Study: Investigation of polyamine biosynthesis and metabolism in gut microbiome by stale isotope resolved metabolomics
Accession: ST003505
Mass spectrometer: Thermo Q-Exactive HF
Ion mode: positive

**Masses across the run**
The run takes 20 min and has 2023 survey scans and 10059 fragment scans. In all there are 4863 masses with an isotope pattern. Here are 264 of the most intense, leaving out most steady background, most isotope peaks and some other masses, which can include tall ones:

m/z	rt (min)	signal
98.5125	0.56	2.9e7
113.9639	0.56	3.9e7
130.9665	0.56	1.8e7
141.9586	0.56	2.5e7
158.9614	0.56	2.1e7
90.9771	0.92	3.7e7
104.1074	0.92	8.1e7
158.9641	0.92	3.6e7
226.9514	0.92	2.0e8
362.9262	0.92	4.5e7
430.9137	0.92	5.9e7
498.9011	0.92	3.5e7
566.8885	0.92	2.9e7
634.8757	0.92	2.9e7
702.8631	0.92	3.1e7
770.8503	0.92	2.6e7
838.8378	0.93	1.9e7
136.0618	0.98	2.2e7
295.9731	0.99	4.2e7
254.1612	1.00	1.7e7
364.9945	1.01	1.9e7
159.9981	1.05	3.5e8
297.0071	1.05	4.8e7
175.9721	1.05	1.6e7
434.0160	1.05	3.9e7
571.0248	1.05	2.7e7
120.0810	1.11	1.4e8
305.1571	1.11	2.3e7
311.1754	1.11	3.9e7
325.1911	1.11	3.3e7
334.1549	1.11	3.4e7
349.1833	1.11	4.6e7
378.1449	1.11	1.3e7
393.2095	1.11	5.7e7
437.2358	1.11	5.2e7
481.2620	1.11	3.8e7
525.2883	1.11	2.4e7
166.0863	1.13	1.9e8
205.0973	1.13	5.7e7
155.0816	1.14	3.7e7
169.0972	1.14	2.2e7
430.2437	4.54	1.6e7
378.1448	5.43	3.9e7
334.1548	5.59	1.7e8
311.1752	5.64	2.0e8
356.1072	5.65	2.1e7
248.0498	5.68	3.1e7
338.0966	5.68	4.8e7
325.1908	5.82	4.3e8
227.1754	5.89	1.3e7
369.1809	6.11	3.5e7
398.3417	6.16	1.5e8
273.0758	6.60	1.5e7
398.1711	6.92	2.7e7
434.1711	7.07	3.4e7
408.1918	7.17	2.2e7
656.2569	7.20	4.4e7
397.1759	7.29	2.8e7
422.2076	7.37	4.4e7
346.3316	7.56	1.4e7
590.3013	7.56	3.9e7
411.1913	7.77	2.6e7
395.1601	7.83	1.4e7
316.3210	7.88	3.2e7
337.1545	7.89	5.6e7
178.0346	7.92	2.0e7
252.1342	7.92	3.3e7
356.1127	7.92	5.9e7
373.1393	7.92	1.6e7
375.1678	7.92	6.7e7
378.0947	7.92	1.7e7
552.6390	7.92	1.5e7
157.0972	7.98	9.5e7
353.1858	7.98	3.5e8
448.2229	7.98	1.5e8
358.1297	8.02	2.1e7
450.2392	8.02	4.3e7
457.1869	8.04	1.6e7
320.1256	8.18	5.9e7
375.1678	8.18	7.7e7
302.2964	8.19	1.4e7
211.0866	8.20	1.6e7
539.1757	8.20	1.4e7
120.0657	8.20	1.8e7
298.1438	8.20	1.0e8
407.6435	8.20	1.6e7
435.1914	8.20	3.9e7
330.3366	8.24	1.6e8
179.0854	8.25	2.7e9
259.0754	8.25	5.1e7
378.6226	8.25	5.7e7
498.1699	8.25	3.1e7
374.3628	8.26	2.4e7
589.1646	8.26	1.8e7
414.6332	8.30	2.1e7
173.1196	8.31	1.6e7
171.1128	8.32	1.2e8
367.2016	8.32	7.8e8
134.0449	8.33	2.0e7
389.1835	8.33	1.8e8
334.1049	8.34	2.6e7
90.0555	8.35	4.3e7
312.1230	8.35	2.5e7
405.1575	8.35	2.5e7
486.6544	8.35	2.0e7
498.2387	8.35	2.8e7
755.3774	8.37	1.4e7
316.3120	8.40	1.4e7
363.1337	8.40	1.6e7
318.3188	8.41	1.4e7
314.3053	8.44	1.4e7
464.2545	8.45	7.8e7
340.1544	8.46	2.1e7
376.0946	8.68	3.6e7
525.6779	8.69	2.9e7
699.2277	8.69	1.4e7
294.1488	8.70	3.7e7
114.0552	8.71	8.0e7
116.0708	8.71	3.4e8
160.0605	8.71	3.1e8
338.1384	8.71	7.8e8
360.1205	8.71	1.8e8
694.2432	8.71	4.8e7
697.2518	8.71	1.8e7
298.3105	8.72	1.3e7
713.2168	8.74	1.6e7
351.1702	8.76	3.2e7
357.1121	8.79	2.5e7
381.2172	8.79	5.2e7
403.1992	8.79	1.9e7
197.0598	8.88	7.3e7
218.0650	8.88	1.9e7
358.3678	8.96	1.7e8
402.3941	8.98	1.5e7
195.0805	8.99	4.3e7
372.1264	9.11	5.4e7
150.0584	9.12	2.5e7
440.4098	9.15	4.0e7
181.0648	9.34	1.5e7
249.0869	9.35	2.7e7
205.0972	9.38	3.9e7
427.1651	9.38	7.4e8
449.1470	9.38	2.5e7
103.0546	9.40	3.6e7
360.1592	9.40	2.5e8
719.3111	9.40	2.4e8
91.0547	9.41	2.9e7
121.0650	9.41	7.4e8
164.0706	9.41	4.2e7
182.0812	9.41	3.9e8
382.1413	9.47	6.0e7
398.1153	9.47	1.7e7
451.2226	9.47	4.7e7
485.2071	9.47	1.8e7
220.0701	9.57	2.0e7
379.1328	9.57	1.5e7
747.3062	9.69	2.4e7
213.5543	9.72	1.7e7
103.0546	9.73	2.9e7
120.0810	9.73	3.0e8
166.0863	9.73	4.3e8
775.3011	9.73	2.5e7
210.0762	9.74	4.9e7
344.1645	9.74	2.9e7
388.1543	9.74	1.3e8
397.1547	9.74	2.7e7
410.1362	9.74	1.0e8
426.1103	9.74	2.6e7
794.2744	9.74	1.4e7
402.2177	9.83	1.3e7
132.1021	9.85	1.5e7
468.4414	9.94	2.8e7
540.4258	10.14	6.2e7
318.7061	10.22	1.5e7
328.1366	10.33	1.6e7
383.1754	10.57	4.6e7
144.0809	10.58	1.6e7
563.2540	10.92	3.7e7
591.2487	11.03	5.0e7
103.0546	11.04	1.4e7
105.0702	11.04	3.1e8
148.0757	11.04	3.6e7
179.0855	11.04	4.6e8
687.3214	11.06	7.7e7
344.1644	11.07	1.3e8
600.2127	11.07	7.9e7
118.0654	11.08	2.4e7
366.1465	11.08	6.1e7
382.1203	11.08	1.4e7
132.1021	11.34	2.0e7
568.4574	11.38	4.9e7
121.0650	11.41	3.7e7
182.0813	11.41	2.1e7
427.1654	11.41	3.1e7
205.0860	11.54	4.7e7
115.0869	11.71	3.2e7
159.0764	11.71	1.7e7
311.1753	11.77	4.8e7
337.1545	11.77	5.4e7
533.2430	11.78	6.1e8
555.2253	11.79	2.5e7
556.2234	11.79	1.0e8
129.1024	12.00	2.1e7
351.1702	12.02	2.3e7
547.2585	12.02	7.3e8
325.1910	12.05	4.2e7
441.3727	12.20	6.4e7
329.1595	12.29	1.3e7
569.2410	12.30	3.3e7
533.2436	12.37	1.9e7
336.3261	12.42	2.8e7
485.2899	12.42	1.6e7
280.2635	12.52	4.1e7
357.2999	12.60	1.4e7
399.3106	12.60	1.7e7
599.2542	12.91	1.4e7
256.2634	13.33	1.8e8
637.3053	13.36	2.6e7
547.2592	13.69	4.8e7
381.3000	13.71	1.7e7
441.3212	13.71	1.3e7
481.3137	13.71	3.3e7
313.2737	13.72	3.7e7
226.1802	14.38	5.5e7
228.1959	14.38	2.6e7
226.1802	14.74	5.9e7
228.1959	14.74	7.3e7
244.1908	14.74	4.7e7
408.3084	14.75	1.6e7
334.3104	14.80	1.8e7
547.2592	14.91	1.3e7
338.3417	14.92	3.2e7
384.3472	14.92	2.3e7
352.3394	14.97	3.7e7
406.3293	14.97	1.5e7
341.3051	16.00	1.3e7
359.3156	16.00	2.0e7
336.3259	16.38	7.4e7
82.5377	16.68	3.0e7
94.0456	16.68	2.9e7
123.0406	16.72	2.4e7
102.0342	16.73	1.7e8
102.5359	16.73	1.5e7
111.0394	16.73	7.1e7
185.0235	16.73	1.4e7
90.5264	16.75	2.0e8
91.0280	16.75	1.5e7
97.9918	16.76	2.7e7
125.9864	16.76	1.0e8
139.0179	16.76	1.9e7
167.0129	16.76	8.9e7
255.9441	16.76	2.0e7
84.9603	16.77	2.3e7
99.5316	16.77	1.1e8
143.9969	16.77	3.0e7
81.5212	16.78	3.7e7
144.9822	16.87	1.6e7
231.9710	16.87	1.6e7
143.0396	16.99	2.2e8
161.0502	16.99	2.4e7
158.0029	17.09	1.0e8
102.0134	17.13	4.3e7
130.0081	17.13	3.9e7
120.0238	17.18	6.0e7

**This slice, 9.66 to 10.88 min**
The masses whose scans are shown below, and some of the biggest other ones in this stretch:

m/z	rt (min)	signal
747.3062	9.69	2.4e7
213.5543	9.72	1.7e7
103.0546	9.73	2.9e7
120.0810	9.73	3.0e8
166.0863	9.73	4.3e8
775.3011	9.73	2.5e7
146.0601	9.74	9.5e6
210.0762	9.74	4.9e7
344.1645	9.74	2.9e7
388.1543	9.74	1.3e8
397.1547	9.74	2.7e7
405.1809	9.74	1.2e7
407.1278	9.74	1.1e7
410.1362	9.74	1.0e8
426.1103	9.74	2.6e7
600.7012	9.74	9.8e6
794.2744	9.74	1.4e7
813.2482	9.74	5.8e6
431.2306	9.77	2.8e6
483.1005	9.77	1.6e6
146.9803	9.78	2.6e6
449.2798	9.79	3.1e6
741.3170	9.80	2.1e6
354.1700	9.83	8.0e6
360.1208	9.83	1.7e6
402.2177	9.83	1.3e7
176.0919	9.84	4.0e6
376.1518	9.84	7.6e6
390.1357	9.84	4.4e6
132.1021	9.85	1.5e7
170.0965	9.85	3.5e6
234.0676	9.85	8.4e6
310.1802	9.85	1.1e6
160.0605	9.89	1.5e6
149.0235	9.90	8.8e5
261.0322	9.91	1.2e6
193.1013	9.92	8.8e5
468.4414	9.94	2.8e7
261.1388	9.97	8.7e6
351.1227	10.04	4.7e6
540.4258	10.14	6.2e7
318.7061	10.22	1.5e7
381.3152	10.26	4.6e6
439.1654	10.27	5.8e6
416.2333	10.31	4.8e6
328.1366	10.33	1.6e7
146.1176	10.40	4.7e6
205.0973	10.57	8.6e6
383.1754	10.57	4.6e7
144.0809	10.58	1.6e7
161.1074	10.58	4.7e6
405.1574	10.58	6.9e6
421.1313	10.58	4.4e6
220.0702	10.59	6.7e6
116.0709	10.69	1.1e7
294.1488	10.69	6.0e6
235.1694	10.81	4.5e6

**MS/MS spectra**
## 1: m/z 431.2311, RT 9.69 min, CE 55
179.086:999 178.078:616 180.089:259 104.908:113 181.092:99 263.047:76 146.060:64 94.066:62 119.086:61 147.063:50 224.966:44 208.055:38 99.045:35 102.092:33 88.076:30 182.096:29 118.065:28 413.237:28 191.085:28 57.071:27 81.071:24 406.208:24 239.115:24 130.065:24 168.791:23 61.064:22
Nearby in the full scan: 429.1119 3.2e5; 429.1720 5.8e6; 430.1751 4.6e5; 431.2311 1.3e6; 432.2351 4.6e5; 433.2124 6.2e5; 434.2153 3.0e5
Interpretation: Likely formula C25H32N2O3 ([M+Na]+, ion C25H32N2NaO3+). Another ion of the same compound would help confirm this.
Peaks:
m/z 94.066 C6H8N+
m/z 119.086 C9H11+
m/z 146.060 C9H8NO+
m/z 178.078 C14H10+•
m/z 179.086 C14H11+

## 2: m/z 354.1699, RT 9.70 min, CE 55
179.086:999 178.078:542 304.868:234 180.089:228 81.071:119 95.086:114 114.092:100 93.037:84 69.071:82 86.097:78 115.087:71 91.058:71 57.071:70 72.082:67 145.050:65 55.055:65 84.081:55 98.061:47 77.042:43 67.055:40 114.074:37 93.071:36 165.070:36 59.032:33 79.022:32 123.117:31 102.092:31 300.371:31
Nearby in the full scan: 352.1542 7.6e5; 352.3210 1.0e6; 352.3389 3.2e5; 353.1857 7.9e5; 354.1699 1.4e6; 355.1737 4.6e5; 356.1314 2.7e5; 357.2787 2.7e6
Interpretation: Composition C21H24NO4+; not identified further.
Peaks:
m/z 55.055 C4H7+
m/z 57.071 C4H9+
m/z 67.055 C5H7+
m/z 69.071 C5H9+
m/z 72.082 C4H10N+
m/z 81.071 C6H9+
m/z 84.081 C5H10N+
m/z 86.097 C5H12N+
m/z 95.086 C7H11+
m/z 98.061 C5H8NO+
m/z 114.092 C6H12NO+
m/z 145.050 C6H9O4+
m/z 178.078 C14H10+•
m/z 179.086 C14H11+

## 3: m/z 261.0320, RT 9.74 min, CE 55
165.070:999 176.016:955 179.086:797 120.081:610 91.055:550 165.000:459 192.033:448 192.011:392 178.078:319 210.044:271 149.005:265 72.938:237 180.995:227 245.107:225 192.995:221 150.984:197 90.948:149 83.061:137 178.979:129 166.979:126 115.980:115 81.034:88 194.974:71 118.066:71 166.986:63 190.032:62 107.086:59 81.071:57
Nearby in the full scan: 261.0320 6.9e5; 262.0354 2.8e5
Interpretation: Probably not a sample metabolite as such: calcium adduct ion, CaC8H14N2O3Cl+.

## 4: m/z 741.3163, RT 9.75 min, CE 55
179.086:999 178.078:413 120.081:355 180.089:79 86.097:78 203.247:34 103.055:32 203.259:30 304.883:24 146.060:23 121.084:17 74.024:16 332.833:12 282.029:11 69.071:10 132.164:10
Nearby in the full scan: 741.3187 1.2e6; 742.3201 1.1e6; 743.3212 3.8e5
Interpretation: By mass alone: 120.081 C8H10N+, 86.097 C5H12N+. Often a marker: 120.081 (phenylalanine immonium); isomers are possible.

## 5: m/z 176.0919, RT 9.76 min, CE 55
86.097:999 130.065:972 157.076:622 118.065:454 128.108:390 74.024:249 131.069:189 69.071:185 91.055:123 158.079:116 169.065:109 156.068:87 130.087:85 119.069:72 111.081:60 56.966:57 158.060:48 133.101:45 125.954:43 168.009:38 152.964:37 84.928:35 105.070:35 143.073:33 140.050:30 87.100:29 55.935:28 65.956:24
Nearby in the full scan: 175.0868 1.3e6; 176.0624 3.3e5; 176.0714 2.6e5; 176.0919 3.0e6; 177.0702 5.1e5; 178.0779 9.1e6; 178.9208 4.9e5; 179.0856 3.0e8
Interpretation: Likely formula C7H13NO4 ([M+H]+, ion C7H14NO4+).

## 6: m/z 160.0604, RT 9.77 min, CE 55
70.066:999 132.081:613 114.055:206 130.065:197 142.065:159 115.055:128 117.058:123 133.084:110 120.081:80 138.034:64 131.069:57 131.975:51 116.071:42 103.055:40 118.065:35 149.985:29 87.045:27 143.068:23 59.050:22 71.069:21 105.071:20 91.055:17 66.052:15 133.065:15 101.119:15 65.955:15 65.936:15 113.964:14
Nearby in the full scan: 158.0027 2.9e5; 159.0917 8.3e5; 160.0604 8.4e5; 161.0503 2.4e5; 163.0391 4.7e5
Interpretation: Ion formula probably C6H10NO4+. This spectrum alone may not be enough to confirm it.

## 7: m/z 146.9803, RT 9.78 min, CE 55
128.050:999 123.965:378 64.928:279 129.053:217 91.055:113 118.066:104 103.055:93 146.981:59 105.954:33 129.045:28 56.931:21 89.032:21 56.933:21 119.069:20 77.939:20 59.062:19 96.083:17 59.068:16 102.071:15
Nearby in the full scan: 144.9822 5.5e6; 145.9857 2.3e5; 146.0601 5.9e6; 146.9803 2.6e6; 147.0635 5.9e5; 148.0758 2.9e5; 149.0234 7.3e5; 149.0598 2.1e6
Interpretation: Unknown.

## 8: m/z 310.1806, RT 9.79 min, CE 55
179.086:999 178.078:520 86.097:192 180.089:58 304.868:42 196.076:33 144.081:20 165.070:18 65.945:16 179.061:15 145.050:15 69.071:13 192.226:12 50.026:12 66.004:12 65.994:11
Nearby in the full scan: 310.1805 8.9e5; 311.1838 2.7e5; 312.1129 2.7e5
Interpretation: Composition C20H24NO2+; not identified further.
Peaks:
m/z 86.097 C5H12N+
m/z 178.078 C14H10+•
m/z 179.086 C14H11+

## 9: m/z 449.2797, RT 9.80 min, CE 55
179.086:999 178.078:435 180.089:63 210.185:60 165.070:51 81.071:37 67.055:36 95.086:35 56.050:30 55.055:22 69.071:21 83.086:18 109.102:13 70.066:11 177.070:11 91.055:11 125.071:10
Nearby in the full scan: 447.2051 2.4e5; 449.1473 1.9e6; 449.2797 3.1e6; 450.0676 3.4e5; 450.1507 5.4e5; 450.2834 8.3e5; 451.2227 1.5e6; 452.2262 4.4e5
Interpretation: Likely formula C28H36N2O3 ([M+H]+, ion C28H37N2O3+).
Peaks:
m/z 165.070 C13H9+
m/z 178.078 C14H10+•
m/z 179.086 C14H11+
m/z 210.185 C13H24NO+

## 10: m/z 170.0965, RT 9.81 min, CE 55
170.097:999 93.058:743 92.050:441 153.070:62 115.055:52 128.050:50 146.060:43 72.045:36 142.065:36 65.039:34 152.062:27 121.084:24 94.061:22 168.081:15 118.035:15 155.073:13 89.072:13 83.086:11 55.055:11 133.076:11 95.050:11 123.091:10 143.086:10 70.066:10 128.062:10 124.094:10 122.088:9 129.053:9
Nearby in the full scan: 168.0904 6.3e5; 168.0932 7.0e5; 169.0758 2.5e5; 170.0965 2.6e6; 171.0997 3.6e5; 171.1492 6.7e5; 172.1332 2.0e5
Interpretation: Composition C12H12N+; not identified further.
Peaks:
m/z 65.039 C5H5+
m/z 92.050 C6H6N+ (C6H6 lost)
m/z 93.058 C6H7N+•
m/z 115.055 C9H7+ (C3H5N lost)
m/z 128.050 C9H6N+ (C3H6 lost)
m/z 142.065 C10H8N+ (C2H4 lost)
m/z 153.070 C12H9+ (NH3 lost)
m/z 170.097 C12H12N+ precursor

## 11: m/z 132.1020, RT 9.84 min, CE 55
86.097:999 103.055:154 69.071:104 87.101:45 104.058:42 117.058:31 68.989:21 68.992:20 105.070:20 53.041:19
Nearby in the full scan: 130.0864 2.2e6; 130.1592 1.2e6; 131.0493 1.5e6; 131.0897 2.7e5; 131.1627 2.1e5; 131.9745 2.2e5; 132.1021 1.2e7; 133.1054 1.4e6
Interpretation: [M+H]+ of C6H13NO2; a weak lead is Isoleucine, CCC(C)C(N)C(=O)O or something close to it. Likely class: Carboxylic acids and derivatives. A better scan would help confirm this.
Peaks:
m/z 69.071 C5H9+ (CH5NO2 lost)
m/z 86.097 C5H12N+ (CH2O2 lost)

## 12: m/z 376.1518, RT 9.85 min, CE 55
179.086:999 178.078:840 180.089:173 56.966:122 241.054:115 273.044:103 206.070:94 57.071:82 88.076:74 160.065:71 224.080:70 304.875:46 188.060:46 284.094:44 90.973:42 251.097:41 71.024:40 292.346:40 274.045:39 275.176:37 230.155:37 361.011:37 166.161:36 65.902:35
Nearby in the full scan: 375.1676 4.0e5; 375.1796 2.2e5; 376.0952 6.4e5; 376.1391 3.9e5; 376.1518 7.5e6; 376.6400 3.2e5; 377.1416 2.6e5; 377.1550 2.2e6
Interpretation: Likely formula C21H23NO4 ([M+Na]+, ion C21H23NNaO4+). Another ion of the same compound would help confirm this.
Peaks:
m/z 57.071 C4H9+
m/z 88.076 C4H10NO+
m/z 178.078 C14H10+•
m/z 179.086 C14H11+

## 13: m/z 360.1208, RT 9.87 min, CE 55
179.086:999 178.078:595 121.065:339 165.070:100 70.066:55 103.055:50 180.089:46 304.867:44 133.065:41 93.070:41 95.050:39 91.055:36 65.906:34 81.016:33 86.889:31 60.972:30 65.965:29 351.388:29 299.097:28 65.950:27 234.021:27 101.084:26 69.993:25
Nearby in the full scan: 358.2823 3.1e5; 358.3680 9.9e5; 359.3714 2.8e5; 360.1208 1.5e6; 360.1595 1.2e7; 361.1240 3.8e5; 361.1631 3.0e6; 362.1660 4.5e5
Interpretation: Ion formula probably C20H19NNaO4+. Likely class: Fluorenes. The spectrum may be mixed.
Peaks:
m/z 70.066 C4H8N+
m/z 93.070 C7H9+
m/z 103.055 C8H7+
m/z 121.065 C8H9O+
m/z 133.065 C9H9O+
m/z 165.070 C13H9+
m/z 178.078 C14H10+•
m/z 179.086 C14H11+

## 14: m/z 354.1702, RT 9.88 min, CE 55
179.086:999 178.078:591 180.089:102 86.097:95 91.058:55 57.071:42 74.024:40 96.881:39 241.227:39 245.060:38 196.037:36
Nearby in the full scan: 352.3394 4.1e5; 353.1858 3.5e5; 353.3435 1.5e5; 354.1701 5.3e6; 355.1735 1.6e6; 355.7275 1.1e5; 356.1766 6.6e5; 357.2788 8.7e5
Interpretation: Elutes with scan 12, and the two masses fit one molecule, C21H23NO4, as [M+Na]+ there and [M+H]+ here. That would make the ion C21H24NO4+.
Peaks:
m/z 57.071 C4H9+
m/z 74.024 C2H4NO2+
m/z 86.097 C5H12N+
m/z 178.078 C14H10+•
m/z 179.086 C14H11+

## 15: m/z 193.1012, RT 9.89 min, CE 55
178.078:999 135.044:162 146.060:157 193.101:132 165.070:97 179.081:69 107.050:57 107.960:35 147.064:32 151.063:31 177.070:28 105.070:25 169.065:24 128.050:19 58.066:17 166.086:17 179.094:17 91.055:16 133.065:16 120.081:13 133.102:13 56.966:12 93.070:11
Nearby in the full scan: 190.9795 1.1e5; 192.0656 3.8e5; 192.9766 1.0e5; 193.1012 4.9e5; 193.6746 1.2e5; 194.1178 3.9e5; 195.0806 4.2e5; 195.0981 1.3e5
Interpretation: Composition C15H13+; not identified further.
Peaks:
m/z 165.070 C13H9+ (C2H4 lost)
m/z 178.078 C14H10+•
m/z 193.101 C15H13+ precursor
Possible structures for C15H14O [M+H-H2O]+ (probability):
10-methyl-9,10-dihydroanthracen-9-ol, CC1c2ccccc2C(O)c2ccccc21 0.09
p-Methoxystilbene, COc1ccc(C=Cc2ccccc2)cc1 0.07
none of these 0.84

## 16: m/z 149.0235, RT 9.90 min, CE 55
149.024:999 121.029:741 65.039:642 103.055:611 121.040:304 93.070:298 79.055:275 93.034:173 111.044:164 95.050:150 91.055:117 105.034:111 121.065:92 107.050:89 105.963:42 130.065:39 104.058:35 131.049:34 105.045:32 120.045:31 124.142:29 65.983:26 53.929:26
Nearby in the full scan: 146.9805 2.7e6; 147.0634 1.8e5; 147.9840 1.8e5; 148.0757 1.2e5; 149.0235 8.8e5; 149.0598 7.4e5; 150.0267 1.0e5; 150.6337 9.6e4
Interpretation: Composition C8H5O3+; not identified further.

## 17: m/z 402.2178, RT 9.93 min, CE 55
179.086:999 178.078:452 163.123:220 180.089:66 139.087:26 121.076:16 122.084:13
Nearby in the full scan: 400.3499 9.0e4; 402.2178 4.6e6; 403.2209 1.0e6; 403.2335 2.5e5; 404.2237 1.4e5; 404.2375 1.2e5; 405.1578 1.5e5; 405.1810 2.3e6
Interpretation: Ion formula probably C25H28N3O2+.
Peaks:
m/z 163.123 C10H15N2+
m/z 178.078 C14H10+•
m/z 179.086 C14H11+

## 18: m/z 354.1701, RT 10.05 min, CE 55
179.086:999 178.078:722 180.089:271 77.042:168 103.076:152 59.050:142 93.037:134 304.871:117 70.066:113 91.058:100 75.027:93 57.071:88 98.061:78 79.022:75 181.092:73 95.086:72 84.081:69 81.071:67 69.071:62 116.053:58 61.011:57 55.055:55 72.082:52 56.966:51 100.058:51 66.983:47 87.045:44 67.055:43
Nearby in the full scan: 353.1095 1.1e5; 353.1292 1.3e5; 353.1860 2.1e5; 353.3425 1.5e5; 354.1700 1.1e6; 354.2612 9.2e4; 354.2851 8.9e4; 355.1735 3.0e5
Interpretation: Elutes with scan 12, and the two masses fit one molecule, C21H23NO4, as [M+Na]+ there and [M+H]+ here. The ion is then C21H24NO4+.
Peaks:
m/z 55.055 C4H7+
m/z 57.071 C4H9+
m/z 59.050 C3H7O+
m/z 67.055 C5H7+
m/z 69.071 C5H9+
m/z 70.066 C4H8N+
m/z 72.082 C4H10N+
m/z 81.071 C6H9+
m/z 84.081 C5H10N+
m/z 87.045 C4H7O2+
m/z 95.086 C7H11+
m/z 98.061 C5H8NO+
m/z 103.076 C5H11O2+
m/z 178.078 C14H10+•
m/z 179.086 C14H11+

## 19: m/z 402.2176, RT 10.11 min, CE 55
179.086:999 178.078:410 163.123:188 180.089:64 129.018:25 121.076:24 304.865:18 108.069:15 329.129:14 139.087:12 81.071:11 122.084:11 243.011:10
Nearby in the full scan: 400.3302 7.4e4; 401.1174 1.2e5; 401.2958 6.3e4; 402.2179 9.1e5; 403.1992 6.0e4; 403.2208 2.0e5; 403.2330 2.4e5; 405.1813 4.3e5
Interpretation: Ion formula probably C25H28N3O2+. Likely class: Fluorenes.
Peaks:
m/z 163.123 C10H15N2+
m/z 178.078 C14H10+•
m/z 179.086 C14H11+

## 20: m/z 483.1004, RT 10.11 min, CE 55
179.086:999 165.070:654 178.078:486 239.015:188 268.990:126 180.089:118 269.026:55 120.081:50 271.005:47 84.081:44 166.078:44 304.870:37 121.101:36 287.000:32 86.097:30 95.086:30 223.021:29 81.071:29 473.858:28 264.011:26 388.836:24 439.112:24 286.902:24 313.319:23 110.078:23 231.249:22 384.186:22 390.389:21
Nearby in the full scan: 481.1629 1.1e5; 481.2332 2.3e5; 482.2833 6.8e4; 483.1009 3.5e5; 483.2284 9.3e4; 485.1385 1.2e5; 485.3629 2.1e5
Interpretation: By mass alone: 120.081 C8H10N+.

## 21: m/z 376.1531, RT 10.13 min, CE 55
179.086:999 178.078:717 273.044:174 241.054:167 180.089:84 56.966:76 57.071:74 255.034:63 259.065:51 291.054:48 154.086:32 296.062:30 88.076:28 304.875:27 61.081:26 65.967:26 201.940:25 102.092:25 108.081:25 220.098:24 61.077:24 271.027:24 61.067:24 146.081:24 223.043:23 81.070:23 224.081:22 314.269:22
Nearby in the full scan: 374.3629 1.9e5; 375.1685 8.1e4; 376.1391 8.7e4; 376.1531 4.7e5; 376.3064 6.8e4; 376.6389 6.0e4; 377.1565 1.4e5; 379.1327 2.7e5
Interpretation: Ion formula probably C21H23NNaO4+. Another ion of the same compound would help confirm this.
Peaks:
m/z 57.071 C4H9+
m/z 178.078 C14H10+•
m/z 179.086 C14H11+

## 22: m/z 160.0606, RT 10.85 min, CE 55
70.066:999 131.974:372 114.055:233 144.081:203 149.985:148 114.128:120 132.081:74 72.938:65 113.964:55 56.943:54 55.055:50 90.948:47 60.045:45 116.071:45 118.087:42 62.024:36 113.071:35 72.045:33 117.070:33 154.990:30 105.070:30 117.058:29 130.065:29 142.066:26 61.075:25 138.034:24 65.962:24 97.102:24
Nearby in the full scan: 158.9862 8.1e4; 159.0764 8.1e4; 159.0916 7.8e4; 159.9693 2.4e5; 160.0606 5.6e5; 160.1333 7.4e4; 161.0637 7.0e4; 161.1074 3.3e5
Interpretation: Likely formula C6H9NO4 ([M+H]+, ion C6H10NO4+).
Peaks:
m/z 55.055 C4H7+
m/z 60.045 C2H6NO+
m/z 70.066 C4H8N+ (C2H2O4 lost)
m/z 114.055 C5H8NO2+ (CH2O2 lost)
m/z 116.071 C5H10NO2+ (CO2 lost)
Possible structures for C6H9NO4 [M+H]+ (probability):
pyrrolidine-1,2-dicarboxylic acid, O=C(O)C1CCCN1C(=O)O 0.32
none of these 0.68

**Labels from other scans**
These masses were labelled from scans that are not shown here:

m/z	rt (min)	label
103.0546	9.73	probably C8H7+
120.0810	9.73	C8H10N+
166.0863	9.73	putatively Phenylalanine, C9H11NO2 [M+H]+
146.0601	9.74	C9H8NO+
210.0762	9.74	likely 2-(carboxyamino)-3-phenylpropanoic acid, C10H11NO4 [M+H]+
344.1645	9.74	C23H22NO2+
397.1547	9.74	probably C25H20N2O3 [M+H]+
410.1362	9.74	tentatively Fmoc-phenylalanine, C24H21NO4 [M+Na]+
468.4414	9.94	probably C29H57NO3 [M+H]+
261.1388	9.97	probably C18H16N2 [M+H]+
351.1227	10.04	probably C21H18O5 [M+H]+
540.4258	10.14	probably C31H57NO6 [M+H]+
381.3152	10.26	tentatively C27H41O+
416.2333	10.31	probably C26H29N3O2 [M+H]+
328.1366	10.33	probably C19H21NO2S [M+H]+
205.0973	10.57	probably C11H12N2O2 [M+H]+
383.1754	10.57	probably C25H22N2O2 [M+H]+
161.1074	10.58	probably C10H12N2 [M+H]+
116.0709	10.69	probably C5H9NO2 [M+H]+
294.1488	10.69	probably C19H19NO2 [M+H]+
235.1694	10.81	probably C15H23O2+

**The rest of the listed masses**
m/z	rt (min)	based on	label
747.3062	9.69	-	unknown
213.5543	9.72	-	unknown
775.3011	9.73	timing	probably [2M+H]+ of the molecule that gives 410.1362 (tentatively Fmoc-phenylalanine)
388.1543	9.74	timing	probably [M+H]+ of the molecule that gives 410.1362 (tentatively Fmoc-phenylalanine)
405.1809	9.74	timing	probably [M+NH4]+ of the molecule that gives 410.1362 (tentatively Fmoc-phenylalanine)
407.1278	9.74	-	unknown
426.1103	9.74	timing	probably [M+K]+ of the molecule that gives 410.1362 (tentatively Fmoc-phenylalanine)
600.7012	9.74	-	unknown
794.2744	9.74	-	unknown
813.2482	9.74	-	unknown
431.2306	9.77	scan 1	probably C25H32N2O3 [M+Na]+
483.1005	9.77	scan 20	unknown
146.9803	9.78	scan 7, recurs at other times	unknown (perhaps background, or a peak's tail)
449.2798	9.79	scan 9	probably C28H36N2O3 [M+H]+
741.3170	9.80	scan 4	unknown
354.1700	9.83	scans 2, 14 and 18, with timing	probably [M+H]+ of the molecule that gives 376.1518 (C21H23NO4)
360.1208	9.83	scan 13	tentatively C20H19NNaO4+ (the spectrum may be mixed)
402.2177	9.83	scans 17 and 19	tentatively C25H28N3O2+
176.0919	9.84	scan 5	probably C7H13NO4 [M+H]+
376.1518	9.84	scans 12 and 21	probably C21H23NO4 [M+Na]+
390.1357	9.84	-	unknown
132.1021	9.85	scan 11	tentatively Isoleucine or an isomer, C6H13NO2 [M+H]+
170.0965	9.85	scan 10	C12H12N+
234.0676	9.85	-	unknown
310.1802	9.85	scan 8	C20H24NO2+
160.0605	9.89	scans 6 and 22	probably C6H9NO4 [M+H]+
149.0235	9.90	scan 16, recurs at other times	probably C8H5O3+ (perhaps background, or a peak's tail)
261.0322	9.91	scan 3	probably a calcium adduct ion
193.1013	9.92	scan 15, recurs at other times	C15H13+ (perhaps background, or a peak's tail)
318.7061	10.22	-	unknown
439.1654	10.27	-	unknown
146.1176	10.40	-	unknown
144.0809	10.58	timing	probably [M+H-NH3]+ of the molecule that gives 161.1074 (C10H12N2)
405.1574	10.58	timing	probably [M+Na]+ of the molecule that gives 383.1754 (C25H22N2O2)
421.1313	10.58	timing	probably [M+K]+ of the molecule that gives 383.1754 (C25H22N2O2)
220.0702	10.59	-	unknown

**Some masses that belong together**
- At 9.74 min, 5 masses probably come from one molecule, tentatively Fmoc-phenylalanine (C24H21NO4): 410.1362 [M+Na]+, 388.1543 [M+H]+, 405.1809 [M+NH4]+, 426.1103 [M+K]+ and 775.3011 [2M+H]+.
- At 9.84 min, 2 masses probably come from one molecule, C21H23NO4: 376.1518 [M+Na]+ and 354.1700 [M+H]+.
- At 10.57 min, 3 masses probably come from one molecule, C25H22N2O2: 383.1754 [M+H]+, 405.1574 [M+Na]+ and 421.1313 [M+K]+.
- At 10.58 min, 2 masses probably come from one molecule, C10H12N2: 161.1074 [M+H]+ and 144.0809 [M+H-NH3]+.